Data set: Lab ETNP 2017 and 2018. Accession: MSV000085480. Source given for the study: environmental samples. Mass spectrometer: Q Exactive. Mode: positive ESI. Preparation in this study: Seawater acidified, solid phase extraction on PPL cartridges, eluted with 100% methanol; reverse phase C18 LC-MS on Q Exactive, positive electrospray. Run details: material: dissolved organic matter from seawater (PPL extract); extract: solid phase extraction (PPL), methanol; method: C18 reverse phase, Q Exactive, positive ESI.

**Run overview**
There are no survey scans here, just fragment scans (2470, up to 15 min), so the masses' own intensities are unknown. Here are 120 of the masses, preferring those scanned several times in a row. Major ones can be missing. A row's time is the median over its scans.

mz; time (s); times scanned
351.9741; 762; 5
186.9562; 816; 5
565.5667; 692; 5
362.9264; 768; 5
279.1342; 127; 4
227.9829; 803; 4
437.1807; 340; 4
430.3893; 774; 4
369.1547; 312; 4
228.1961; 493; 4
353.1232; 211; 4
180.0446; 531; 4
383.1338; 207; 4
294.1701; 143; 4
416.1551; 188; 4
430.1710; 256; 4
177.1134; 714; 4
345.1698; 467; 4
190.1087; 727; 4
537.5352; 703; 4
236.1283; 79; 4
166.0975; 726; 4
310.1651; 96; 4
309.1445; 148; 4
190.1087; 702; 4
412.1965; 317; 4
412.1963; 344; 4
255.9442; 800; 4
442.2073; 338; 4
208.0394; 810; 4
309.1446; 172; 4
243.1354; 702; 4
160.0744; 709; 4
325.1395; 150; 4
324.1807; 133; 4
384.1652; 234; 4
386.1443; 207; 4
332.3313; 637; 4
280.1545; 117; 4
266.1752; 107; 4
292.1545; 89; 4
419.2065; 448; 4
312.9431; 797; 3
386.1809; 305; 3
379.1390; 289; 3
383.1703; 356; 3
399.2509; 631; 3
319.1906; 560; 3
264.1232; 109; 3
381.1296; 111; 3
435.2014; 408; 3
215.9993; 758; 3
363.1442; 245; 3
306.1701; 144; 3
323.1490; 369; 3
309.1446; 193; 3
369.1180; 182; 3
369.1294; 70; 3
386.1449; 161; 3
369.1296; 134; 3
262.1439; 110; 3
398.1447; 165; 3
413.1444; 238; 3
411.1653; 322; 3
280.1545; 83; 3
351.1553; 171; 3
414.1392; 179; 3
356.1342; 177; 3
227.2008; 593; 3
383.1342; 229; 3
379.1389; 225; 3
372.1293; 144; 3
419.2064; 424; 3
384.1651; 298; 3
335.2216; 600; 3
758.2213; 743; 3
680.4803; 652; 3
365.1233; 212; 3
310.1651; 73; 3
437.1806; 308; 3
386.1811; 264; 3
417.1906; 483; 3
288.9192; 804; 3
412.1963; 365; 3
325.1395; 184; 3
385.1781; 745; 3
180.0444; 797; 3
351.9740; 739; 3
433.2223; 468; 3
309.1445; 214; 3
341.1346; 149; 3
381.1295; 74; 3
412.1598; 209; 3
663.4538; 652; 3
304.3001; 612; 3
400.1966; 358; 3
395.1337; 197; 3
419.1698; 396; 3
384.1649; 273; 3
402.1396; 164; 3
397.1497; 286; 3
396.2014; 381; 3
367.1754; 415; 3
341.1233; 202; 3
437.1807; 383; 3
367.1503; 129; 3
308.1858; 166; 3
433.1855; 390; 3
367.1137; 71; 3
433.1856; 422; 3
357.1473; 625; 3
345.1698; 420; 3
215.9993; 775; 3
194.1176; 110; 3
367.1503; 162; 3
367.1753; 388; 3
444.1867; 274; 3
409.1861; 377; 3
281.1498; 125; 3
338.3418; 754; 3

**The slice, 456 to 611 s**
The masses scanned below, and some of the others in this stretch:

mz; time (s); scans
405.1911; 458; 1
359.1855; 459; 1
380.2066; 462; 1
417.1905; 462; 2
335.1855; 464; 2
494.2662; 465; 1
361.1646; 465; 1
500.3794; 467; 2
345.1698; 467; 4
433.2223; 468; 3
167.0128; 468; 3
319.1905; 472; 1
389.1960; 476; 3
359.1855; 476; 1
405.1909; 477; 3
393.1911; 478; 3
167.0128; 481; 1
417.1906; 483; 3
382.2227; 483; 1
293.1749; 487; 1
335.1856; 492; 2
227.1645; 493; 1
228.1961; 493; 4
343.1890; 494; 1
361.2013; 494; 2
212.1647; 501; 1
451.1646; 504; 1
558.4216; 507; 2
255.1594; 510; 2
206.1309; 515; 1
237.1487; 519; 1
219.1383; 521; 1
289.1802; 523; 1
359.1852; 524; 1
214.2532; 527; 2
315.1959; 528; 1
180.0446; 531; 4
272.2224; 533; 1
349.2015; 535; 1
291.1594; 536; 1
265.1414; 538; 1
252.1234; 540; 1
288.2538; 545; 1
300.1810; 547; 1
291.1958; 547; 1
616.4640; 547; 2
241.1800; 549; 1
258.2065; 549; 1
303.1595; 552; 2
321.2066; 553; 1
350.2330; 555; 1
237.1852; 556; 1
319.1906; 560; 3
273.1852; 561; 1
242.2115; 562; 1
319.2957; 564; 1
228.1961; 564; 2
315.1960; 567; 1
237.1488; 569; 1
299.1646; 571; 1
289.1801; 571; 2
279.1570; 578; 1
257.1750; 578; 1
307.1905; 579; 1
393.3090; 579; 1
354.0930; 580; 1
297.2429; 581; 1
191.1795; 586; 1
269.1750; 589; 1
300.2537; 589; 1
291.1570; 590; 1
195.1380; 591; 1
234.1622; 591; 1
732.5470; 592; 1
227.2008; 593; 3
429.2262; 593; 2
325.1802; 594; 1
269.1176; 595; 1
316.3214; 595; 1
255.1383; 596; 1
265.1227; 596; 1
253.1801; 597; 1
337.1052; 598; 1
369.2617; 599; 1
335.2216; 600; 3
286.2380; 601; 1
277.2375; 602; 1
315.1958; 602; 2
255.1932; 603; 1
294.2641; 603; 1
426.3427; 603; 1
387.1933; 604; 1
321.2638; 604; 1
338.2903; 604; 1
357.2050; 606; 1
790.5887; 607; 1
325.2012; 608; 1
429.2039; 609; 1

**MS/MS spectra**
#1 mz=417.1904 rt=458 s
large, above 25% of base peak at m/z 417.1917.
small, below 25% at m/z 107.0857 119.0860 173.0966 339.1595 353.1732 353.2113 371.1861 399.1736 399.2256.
Ion formula C23H29O7+; adduct and structure open. A better scan would help confirm this.
Peak formulas, by exact mass: m/z 417.1917 C23H29O7+ (precursor) | m/z 371.1861 C22H27O5+ | m/z 339.1595 C21H23O4+ | m/z 173.0966 C12H13O+ | m/z 119.0860 C9H11+ | m/z 107.0857 C8H11+

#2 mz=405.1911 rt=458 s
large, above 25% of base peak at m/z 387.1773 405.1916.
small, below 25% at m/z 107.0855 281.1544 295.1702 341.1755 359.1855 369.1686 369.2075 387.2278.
C22H29O7+; most likely C22H28O7 as [M+H]+. No structure assigned.
Peak formulas, by exact mass: m/z 405.1916 C22H29O7+ (precursor) | m/z 359.1855 C21H27O5+ | m/z 341.1755 C21H25O4+ | m/z 295.1702 C20H23O2+ | m/z 281.1544 C19H21O2+ | m/z 107.0855 C8H11+

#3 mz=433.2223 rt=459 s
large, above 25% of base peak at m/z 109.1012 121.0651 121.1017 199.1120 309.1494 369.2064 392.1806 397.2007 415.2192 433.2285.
Ion formula probably C24H33O7+.
Peak formulas, by exact mass: m/z 397.2007 C24H29O5+ | m/z 369.2064 C23H29O4+ | m/z 199.1120 C14H15O+ | m/z 121.1017 C9H13+ | m/z 121.0651 C8H9O+ | m/z 109.1012 C8H13+

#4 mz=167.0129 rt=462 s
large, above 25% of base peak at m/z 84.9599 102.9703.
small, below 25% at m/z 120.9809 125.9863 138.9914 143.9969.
Likely inorganic or metal-containing ion.

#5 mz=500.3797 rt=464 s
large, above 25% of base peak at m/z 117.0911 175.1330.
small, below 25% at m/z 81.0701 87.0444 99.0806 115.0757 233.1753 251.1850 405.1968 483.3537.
[M+NH4]+ of C24H50O9, probably PPG (8), CC(O)COC(C)COC(C)COC(C)COC(C)COC(C)COC(C)COC(C)CO. Likely class: Organooxygen compounds.
Chance of each structure for C24H50O9 [M+NH4]+: PPG (8), CC(O)COC(C)COC(C)COC(C)COC(C)COC(C)COC(C)COC(C)CO, p=0.76 | OCCCOCCCOCCCOCCCOCCCOCCCOCCCOCCCO, p=0.05 | CC(O)COC(C)COC(C)COC(C)COCC(C)OCC(C)OCC(C)OCC(C)O, p=0.04 | other, p=0.15
Peak formulas, by exact mass: m/z 483.3537 C24H51O9+ | m/z 233.1753 C12H25O4+ | m/z 175.1330 C9H19O3+ | m/z 117.0911 C6H13O2+ | m/z 115.0757 C6H11O2+ | m/z 99.0806 C6H11O+

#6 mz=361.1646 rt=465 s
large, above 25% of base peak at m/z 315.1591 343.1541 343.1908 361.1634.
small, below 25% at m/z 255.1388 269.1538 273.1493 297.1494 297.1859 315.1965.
C20H25O6+; most likely C20H24O6 as [M+H]+. No structure assigned.
Peak formulas, by exact mass: m/z 361.1634 C20H25O6+ (precursor) | m/z 343.1541 C20H23O5+ | m/z 315.1591 C19H23O4+ | m/z 297.1494 C19H21O3+ | m/z 273.1493 C17H21O3+ | m/z 269.1538 C18H21O2+ | m/z 255.1388 C17H19O2+

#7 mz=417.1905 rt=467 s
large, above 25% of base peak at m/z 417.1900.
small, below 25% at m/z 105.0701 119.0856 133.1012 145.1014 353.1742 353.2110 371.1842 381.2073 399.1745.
Ion formula C23H29O7+; adduct and structure open. A better scan would help confirm this.
Peak formulas, by exact mass: m/z 417.1900 C23H29O7+ (precursor) | m/z 353.1742 C22H25O4+ | m/z 145.1014 C11H13+ | m/z 133.1012 C10H13+ | m/z 119.0856 C9H11+ | m/z 105.0701 C8H9+

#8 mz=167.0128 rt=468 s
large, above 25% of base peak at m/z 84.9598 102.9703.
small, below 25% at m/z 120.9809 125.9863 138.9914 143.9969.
Likely inorganic or metal-containing ion.

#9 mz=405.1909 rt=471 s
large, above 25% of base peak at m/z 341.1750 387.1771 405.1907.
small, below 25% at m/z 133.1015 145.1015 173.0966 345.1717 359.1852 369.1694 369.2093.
C22H29O7+; most likely C22H28O7 as [M+H]+. No structure assigned.
Peak formulas, by exact mass: m/z 405.1907 C22H29O7+ (precursor) | m/z 369.1694 C22H25O5+ | m/z 359.1852 C21H27O5+ | m/z 341.1750 C21H25O4+ | m/z 173.0966 C12H13O+ | m/z 145.1015 C11H13+ | m/z 133.1015 C10H13+

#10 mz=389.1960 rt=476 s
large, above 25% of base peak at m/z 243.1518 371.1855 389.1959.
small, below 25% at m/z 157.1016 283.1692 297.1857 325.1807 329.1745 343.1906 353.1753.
C22H29O6+; most likely C22H28O6 as [M+H]+. No structure assigned.
Peak formulas, by exact mass: m/z 389.1959 C22H29O6+ (precursor) | m/z 371.1855 C22H27O5+ | m/z 353.1753 C22H25O4+ | m/z 343.1906 C21H27O4+ | m/z 329.1745 C20H25O4+ | m/z 325.1807 C21H25O3+ | m/z 297.1857 C20H25O2+ | m/z 283.1692 C19H23O2+ | m/z 157.1016 C12H13+

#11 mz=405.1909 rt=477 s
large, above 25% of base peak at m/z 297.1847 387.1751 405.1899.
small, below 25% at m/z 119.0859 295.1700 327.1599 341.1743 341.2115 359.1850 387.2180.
C22H29O7+; most likely C22H28O7 as [M+H]+. No structure assigned.
Peak formulas, by exact mass: m/z 405.1899 C22H29O7+ (precursor) | m/z 359.1850 C21H27O5+ | m/z 341.1743 C21H25O4+ | m/z 327.1599 C20H23O4+ | m/z 297.1847 C20H25O2+ | m/z 295.1700 C20H23O2+ | m/z 119.0859 C9H11+

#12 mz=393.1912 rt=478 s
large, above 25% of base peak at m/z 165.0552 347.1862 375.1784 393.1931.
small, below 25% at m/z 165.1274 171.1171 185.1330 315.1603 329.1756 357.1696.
C21H29O7+; most likely C21H28O7 as [M+H]+. No structure assigned.
Peak formulas, by exact mass: m/z 393.1931 C21H29O7+ (precursor) | m/z 357.1696 C21H25O5+ | m/z 347.1862 C20H27O5+ | m/z 329.1756 C20H25O4+ | m/z 315.1603 C19H23O4+ | m/z 185.1330 C14H17+ | m/z 171.1171 C13H15+ | m/z 165.1274 C11H17O+ | m/z 165.0552 C9H9O3+

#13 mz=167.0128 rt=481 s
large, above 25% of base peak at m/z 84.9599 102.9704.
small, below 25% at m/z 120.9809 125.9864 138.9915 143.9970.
Likely inorganic or metal-containing ion.

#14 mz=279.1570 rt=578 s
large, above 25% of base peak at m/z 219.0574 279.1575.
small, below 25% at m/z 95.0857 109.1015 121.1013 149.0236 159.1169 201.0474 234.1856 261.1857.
Ion formula probably C14H24NaO4+.

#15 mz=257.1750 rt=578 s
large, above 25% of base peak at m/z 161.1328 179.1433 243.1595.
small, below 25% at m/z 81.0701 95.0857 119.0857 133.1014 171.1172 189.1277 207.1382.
Tentatively the lipid FA 13:2;O2 methyl ester (C14H24O4, [M+H]+).
Peak formulas, by exact mass: m/z 243.1595 C13H23O4+ | m/z 207.1382 C13H19O2+ | m/z 189.1277 C13H17O+ | m/z 179.1433 C12H19O+ | m/z 171.1172 C13H15+ | m/z 161.1328 C12H17+ | m/z 133.1014 C10H13+ | m/z 119.0857 C9H11+ | m/z 95.0857 C7H11+ | m/z 81.0701 C6H9+

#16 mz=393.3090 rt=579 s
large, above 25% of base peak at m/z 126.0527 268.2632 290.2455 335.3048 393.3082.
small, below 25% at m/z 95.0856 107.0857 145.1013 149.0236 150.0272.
Tentatively Myristamidopropyl betaine, CCCCCCCCCCCCCC(=O)NCCC[N+](C)(C)CC(=O)[O-] or a related isomer (C21H42N2O3, [M+Na]+).
Peak formulas, by exact mass: m/z 393.3082 C21H42N2NaO3+ (precursor) | m/z 335.3048 C19H40N2NaO+ | m/z 290.2455 C17H33NNaO+ | m/z 268.2632 C17H34NO+ | m/z 145.1013 C11H13+ | m/z 126.0527 C4H9NNaO2+ | m/z 107.0857 C8H11+ | m/z 95.0856 C7H11+

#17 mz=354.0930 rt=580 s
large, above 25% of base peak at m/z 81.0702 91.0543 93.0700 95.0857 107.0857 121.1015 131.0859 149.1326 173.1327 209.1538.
Tentative formulas, best first: C17H21ClNO3S+, score 0.22. By mass alone: 149.1326 C11H17+, 131.0859 C10H11+, 121.1015 C9H13+, 107.0857 C8H11+, 95.0857 C7H11+, 93.0700 C7H9+, 91.0543 C7H7+, 81.0702 C6H9+.

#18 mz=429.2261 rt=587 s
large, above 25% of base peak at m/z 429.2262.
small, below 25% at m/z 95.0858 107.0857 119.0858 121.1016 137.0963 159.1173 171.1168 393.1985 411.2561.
Ion formula probably C25H33O6+. A better scan would help confirm this.
Peak formulas, by exact mass: m/z 429.2262 C25H33O6+ (precursor) | m/z 171.1168 C13H15+ | m/z 159.1173 C12H15+ | m/z 137.0963 C9H13O+ | m/z 121.1016 C9H13+ | m/z 119.0858 C9H11+ | m/z 107.0857 C8H11+ | m/z 95.0858 C7H11+

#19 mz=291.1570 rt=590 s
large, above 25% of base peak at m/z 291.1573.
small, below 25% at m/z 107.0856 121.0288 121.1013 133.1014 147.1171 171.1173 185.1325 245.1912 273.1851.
C15H24NaO4+; most likely C15H24O4 as [M+Na]+. No structure assigned.
Peak formulas, by exact mass: m/z 291.1573 C15H24NaO4+ (precursor) | m/z 185.1325 C14H17+ | m/z 171.1173 C13H15+ | m/z 147.1171 C11H15+ | m/z 133.1014 C10H13+ | m/z 121.1013 C9H13+ | m/z 121.0288 C7H5O2+ | m/z 107.0856 C8H11+

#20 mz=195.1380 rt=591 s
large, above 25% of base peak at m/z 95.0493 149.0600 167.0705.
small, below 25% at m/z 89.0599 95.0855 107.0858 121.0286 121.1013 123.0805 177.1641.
Ion formula C12H19O2+; adduct and structure open. Much of the strong signal is not assigned to this ion.

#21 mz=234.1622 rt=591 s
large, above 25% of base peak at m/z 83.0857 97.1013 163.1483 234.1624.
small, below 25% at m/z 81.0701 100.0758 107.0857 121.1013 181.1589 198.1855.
Ion formula probably C12H25ClNO+.
Peak formulas, by exact mass: m/z 234.1624 C12H25ClNO+ (precursor) | m/z 198.1855 C12H24NO+ | m/z 121.1013 C9H13+ | m/z 107.0857 C8H11+ | m/z 100.0758 C5H10NO+ | m/z 97.1013 C7H13+ | m/z 83.0857 C6H11+ | m/z 81.0701 C6H9+

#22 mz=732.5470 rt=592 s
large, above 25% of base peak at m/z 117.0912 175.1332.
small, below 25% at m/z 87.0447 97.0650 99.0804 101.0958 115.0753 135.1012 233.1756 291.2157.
[M+NH4]+ of C36H74O13, probably PPG (12), CC(O)COC(C)COC(C)COC(C)COC(C)COC(C)COC(C)COC(C)COC(C)COC(C)COC(C)COC(C)CO. Likely class: Organooxygen compounds.
Chance of each structure for C36H74O13 [M+NH4]+: PPG (12), CC(O)COC(C)COC(C)COC(C)COC(C)COC(C)COC(C)COC(C)COC(C)COC(C)COC(C)COC(C)CO, p=0.89 | other, p=0.11
Peak formulas, by exact mass: m/z 233.1756 C12H25O4+ | m/z 175.1332 C9H19O3+ | m/z 117.0912 C6H13O2+ | m/z 115.0753 C6H11O2+ | m/z 99.0804 C6H11O+

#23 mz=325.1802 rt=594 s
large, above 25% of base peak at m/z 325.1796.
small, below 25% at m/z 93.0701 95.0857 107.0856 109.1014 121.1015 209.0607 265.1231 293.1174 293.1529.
Ion formula C21H25O3+; adduct and structure open.
Peak formulas, by exact mass: m/z 325.1796 C21H25O3+ (precursor) | m/z 293.1529 C20H21O2+ | m/z 265.1231 C18H17O2+ | m/z 209.0607 C14H9O2+ | m/z 121.1015 C9H13+ | m/z 109.1014 C8H13+ | m/z 107.0856 C8H11+ | m/z 95.0857 C7H11+ | m/z 93.0701 C7H9+

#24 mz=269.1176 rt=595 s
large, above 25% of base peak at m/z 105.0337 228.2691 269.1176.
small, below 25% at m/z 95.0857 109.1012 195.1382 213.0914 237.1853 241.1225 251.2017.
Ion formula C17H17O3+; adduct and structure open. Much of the strong signal is not assigned to this ion.

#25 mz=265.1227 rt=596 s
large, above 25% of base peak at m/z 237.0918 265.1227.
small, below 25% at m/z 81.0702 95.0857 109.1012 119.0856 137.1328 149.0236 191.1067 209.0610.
Ion formula probably C18H17O2+.

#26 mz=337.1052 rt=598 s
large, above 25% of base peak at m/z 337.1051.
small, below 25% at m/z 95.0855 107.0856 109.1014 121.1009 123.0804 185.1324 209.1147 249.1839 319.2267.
Ion formula probably C18H18NaO5+. A better scan would help confirm this.
Peak formulas, by exact mass: m/z 337.1051 C18H18NaO5+ (precursor) | m/z 185.1324 C14H17+ | m/z 123.0804 C8H11O+ | m/z 121.1009 C9H13+ | m/z 109.1014 C8H13+ | m/z 107.0856 C8H11+ | m/z 95.0855 C7H11+

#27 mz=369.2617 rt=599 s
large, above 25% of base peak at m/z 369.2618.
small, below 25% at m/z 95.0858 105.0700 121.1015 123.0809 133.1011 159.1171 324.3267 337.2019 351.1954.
C19H38NaO5+; most likely C19H38O5 as [M+Na]+. No structure assigned. Likely class: Fatty Acyls. Another ion of the same compound would help confirm this.
Peak formulas, by exact mass: m/z 369.2618 C19H38NaO5+ (precursor) | m/z 159.1171 C12H15+ | m/z 133.1011 C10H13+ | m/z 123.0809 C8H11O+ | m/z 121.1015 C9H13+ | m/z 105.0700 C8H9+ | m/z 95.0858 C7H11+

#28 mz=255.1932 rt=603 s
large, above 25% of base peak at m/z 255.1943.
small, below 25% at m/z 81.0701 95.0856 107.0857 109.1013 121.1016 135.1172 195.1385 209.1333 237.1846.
Ion formula probably C13H28NaO3+. Another ion of the same compound would help confirm this.

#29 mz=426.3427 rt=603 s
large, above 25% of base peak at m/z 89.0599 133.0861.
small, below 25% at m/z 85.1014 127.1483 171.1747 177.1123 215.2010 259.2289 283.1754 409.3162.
[M+NH4]+ of C21H44O7; best candidate, uncertain: CCCCCCCCCOCCOCCOCCOCCOCCOCCO. Likely class: Organooxygen compounds.
Chance of each structure for C21H44O7 [M+NH4]+: CCCCCCCCCOCCOCCOCCOCCOCCOCCO, p=0.66 | other, p=0.34
Peak formulas, by exact mass: m/z 409.3162 C21H45O7+ | m/z 283.1754 C12H27O7+ | m/z 215.2010 C13H27O2+ | m/z 177.1123 C8H17O4+ | m/z 171.1747 C11H23O+ | m/z 133.0861 C6H13O3+ | m/z 89.0599 C4H9O2+ | m/z 85.1014 C6H13+

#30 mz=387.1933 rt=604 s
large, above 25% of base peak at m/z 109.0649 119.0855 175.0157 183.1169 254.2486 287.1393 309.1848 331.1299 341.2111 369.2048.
Ion formula probably C21H27N2O5+. A better scan would help confirm this.
Peak formulas, by exact mass: m/z 331.1299 C17H19N2O5+ | m/z 287.1393 C16H19N2O3+ | m/z 183.1169 C14H15+ | m/z 119.0855 C9H11+ | m/z 109.0649 C7H9O+

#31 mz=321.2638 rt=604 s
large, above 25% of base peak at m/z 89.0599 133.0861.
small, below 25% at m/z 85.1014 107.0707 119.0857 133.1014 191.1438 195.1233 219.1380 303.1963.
Tentatively 2-[2-[2-(2-nonoxyethoxy)ethoxy]ethoxy]ethanol, CCCCCCCCCOCCOCCOCCOCCO or a related isomer (C17H36O5, [M+H]+). Likely class: Organooxygen compounds.
Chance of each structure for C17H36O5 [M+H]+: 2-[2-[2-(2-nonoxyethoxy)ethoxy]ethoxy]ethanol, CCCCCCCCCOCCOCCOCCOCCO, p=0.19 | other, p=0.81
Peak formulas, by exact mass: m/z 195.1233 C8H19O5+ | m/z 133.1014 C10H13+ | m/z 119.0857 C9H11+ | m/z 107.0707 C4H11O3+ | m/z 85.1014 C6H13+

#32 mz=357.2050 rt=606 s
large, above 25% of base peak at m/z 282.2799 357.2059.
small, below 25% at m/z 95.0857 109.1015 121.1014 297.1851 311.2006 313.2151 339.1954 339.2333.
Ion formula probably C22H29O4+. A better scan would help confirm this.
Peak formulas, by exact mass: m/z 357.2059 C22H29O4+ (precursor) | m/z 339.1954 C22H27O3+ | m/z 311.2006 C21H27O2+ | m/z 297.1851 C20H25O2+ | m/z 121.1014 C9H13+ | m/z 109.1015 C8H13+ | m/z 95.0857 C7H11+

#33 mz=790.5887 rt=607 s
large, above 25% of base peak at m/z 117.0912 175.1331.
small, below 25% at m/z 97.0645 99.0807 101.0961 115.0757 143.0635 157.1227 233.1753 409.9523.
[M+NH4]+ of C39H80O14, probably CC(O)COC(C)COC(C)COC(C)COC(C)COC(C)COC(C)COC(C)COC(C)COC(C)COC(C)COC(C)COC(C)CO. Likely class: Organooxygen compounds.
Chance of each structure for C39H80O14 [M+NH4]+: CC(O)COC(C)COC(C)COC(C)COC(C)COC(C)COC(C)COC(C)COC(C)COC(C)COC(C)COC(C)COC(C)CO, p=0.76 | other, p=0.24
Peak formulas, by exact mass: m/z 233.1753 C12H25O4+ | m/z 175.1331 C9H19O3+ | m/z 157.1227 C9H17O2+ | m/z 117.0912 C6H13O2+ | m/z 115.0757 C6H11O2+ | m/z 101.0961 C6H13O+ | m/z 99.0807 C6H11O+

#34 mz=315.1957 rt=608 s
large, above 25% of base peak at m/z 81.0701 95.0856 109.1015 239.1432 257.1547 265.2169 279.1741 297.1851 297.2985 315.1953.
Ion formula C20H27O3+; adduct and structure open.
Peak formulas, by exact mass: m/z 315.1953 C20H27O3+ (precursor) | m/z 297.1851 C20H25O2+ | m/z 279.1741 C20H23O+ | m/z 257.1547 C17H21O2+ | m/z 239.1432 C17H19O+ | m/z 109.1015 C8H13+ | m/z 95.0856 C7H11+ | m/z 81.0701 C6H9+

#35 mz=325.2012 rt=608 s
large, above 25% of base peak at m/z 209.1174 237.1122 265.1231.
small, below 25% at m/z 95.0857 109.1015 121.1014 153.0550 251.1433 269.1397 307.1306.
C18H29O5+; most likely C18H28O5 as [M+H]+. No structure assigned.
Peak formulas, by exact mass: m/z 237.1122 C13H17O4+ | m/z 209.1174 C12H17O3+ | m/z 153.0550 C8H9O3+ | m/z 121.1014 C9H13+ | m/z 109.1015 C8H13+ | m/z 95.0857 C7H11+

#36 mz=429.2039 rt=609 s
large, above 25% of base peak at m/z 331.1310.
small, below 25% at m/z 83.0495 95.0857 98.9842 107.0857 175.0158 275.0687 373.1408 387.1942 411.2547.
Tentative formulas, best first: C21H34O7P+, score 0.81; C26H30NaO4+, score 0.13. The first would be C21H33O7P as [M+H]+. If C21H34O7P+: peaks explained: 387.1942 C19H32O6P+, 373.1408 C17H26O7P+, 331.1310 C15H24O6P+, 275.0687 C11H16O6P+, 175.0158 C6H8O4P+, 98.9842 H4O4P+, 95.0857 C7H11+, 83.0495 C5H7O+. Neutral losses: C2H2O to 387.1942, C4H8 to 373.1408.

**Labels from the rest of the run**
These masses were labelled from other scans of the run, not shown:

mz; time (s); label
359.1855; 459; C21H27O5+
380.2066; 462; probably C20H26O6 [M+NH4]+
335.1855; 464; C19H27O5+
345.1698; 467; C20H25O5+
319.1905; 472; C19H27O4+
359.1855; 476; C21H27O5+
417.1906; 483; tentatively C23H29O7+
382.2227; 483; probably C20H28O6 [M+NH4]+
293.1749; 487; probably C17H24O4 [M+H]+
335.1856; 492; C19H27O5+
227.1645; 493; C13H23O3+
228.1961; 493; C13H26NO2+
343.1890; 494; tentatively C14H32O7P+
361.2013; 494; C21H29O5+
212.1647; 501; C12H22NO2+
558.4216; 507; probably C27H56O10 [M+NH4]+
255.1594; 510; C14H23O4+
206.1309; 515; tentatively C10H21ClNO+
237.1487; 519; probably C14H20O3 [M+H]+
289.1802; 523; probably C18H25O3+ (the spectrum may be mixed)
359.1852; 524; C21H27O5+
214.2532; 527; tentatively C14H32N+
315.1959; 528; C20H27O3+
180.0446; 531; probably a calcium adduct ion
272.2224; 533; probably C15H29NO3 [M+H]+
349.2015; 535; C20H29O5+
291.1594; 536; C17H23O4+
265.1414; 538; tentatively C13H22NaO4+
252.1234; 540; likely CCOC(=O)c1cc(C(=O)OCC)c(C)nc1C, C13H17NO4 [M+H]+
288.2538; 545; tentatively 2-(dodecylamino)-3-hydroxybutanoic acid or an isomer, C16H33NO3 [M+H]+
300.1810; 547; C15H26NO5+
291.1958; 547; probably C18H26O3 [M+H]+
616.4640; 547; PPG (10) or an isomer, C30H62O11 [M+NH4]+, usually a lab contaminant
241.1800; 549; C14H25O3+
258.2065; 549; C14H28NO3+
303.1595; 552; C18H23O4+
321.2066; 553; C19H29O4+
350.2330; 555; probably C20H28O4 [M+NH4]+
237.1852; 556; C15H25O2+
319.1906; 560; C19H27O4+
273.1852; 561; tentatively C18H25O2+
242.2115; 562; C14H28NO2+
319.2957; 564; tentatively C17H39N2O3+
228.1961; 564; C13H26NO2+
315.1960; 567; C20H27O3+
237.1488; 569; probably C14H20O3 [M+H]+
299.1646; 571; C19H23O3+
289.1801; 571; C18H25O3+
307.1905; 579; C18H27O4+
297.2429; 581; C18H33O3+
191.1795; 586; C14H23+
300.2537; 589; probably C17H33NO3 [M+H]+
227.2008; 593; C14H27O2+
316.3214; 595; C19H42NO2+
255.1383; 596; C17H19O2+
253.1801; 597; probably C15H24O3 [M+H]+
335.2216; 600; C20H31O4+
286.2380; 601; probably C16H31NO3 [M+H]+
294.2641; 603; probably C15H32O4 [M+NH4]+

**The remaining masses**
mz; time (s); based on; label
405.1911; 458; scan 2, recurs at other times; probably C22H28O7 [M+H]+ (perhaps background, or a peak's tail)
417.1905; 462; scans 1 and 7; probably C23H29O7+
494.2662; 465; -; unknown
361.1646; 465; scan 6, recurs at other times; probably C20H24O6 [M+H]+ (perhaps background, or a peak's tail)
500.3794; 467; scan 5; likely PPG (8), C24H50O9 [M+NH4]+, usually a lab contaminant
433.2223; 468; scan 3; tentatively C24H33O7+
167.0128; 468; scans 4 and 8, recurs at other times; probably an inorganic or metal-containing ion (perhaps background, or a peak's tail)
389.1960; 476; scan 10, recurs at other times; probably C22H28O6 [M+H]+ (perhaps background, or a peak's tail)
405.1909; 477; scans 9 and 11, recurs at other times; probably C22H28O7 [M+H]+ (perhaps background, or a peak's tail)
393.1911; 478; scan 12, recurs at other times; probably C21H28O7 [M+H]+ (perhaps background, or a peak's tail)
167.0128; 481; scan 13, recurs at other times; probably an inorganic or metal-containing ion (perhaps background, or a peak's tail)
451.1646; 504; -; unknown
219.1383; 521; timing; probably [M+H-H2O]+ of the molecule that gives 237.1487 (C14H20O3)
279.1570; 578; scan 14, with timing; probably [M+Na]+ of the molecule that gives 257.1750 (tentatively FA 13:2;O2 methyl ester)
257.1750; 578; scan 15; tentatively FA 13:2;O2 methyl ester, C14H24O4 [M+H]+
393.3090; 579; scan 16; tentatively Myristamidopropyl betaine or an isomer, C21H42N2O3 [M+Na]+, usually a lab contaminant
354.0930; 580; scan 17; unknown
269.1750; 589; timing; probably [M+H]+ of the molecule that gives 291.1570 (C15H24O4)
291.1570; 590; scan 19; probably C15H24O4 [M+Na]+
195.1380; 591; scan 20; probably C12H19O2+ (the spectrum may be mixed)
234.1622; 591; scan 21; tentatively C12H25ClNO+
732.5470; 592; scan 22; likely PPG (12), C36H74O13 [M+NH4]+, usually a lab contaminant
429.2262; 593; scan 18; tentatively C25H33O6+
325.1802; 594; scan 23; C21H25O3+
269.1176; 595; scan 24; probably C17H17O3+ (the spectrum may be mixed)
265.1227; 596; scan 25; tentatively C18H17O2+
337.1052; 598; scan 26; tentatively C18H18NaO5+
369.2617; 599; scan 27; probably C19H38O5 [M+Na]+
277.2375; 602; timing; probably [M+H]+ of the molecule that gives 294.2641 (C15H32O4)
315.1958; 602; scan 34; C20H27O3+
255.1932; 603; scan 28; tentatively C13H28NaO3+
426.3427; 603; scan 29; tentatively CCCCCCCCCOCCOCCOCCOCCOCCOCCO, C21H44O7 [M+NH4]+, usually a lab contaminant
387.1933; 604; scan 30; tentatively C21H27N2O5+
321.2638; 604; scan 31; tentatively 2-[2-[2-(2-nonoxyethoxy)ethoxy]ethoxy]ethanol or an isomer, C17H36O5 [M+H]+, usually a lab contaminant
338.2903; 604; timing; probably [M+NH4]+ of the molecule that gives 321.2638 (C17H36O5), usually a lab contaminant
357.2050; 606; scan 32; tentatively C22H29O4+
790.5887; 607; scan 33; likely CC(O)COC(C)COC(C)COC(C)COC(C)COC(C)COC(C)COC(C)COC(C)COC(C)COC(C)COC(C)COC(C)CO, C39H80O14 [M+NH4]+, usually a lab contaminant
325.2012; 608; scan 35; probably C18H28O5 [M+H]+
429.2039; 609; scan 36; unknown

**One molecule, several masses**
- At 519 s, 2 masses probably come from one molecule, C14H20O3: 237.1487 [M+H]+ and 219.1383 [M+H-H2O]+.
- At 578 s, 2 masses probably come from one molecule, tentatively FA 13:2;O2 methyl ester (C14H24O4): 257.1750 [M+H]+ and 279.1570 [M+Na]+.
- At 590 s, 2 masses probably come from one molecule, C15H24O4: 291.1570 [M+Na]+ and 269.1750 [M+H]+.
- At 603 s, 2 masses probably come from one molecule, C15H32O4: 294.2641 [M+NH4]+ and 277.2375 [M+H]+.
- At 604 s, 2 masses probably come from one molecule, tentatively 2-[2-[2-(2-nonoxyethoxy)ethoxy]ethoxy]ethanol or an isomer (C17H36O5), usually a lab contaminant: 321.2638 [M+H]+ and 338.2903 [M+NH4]+.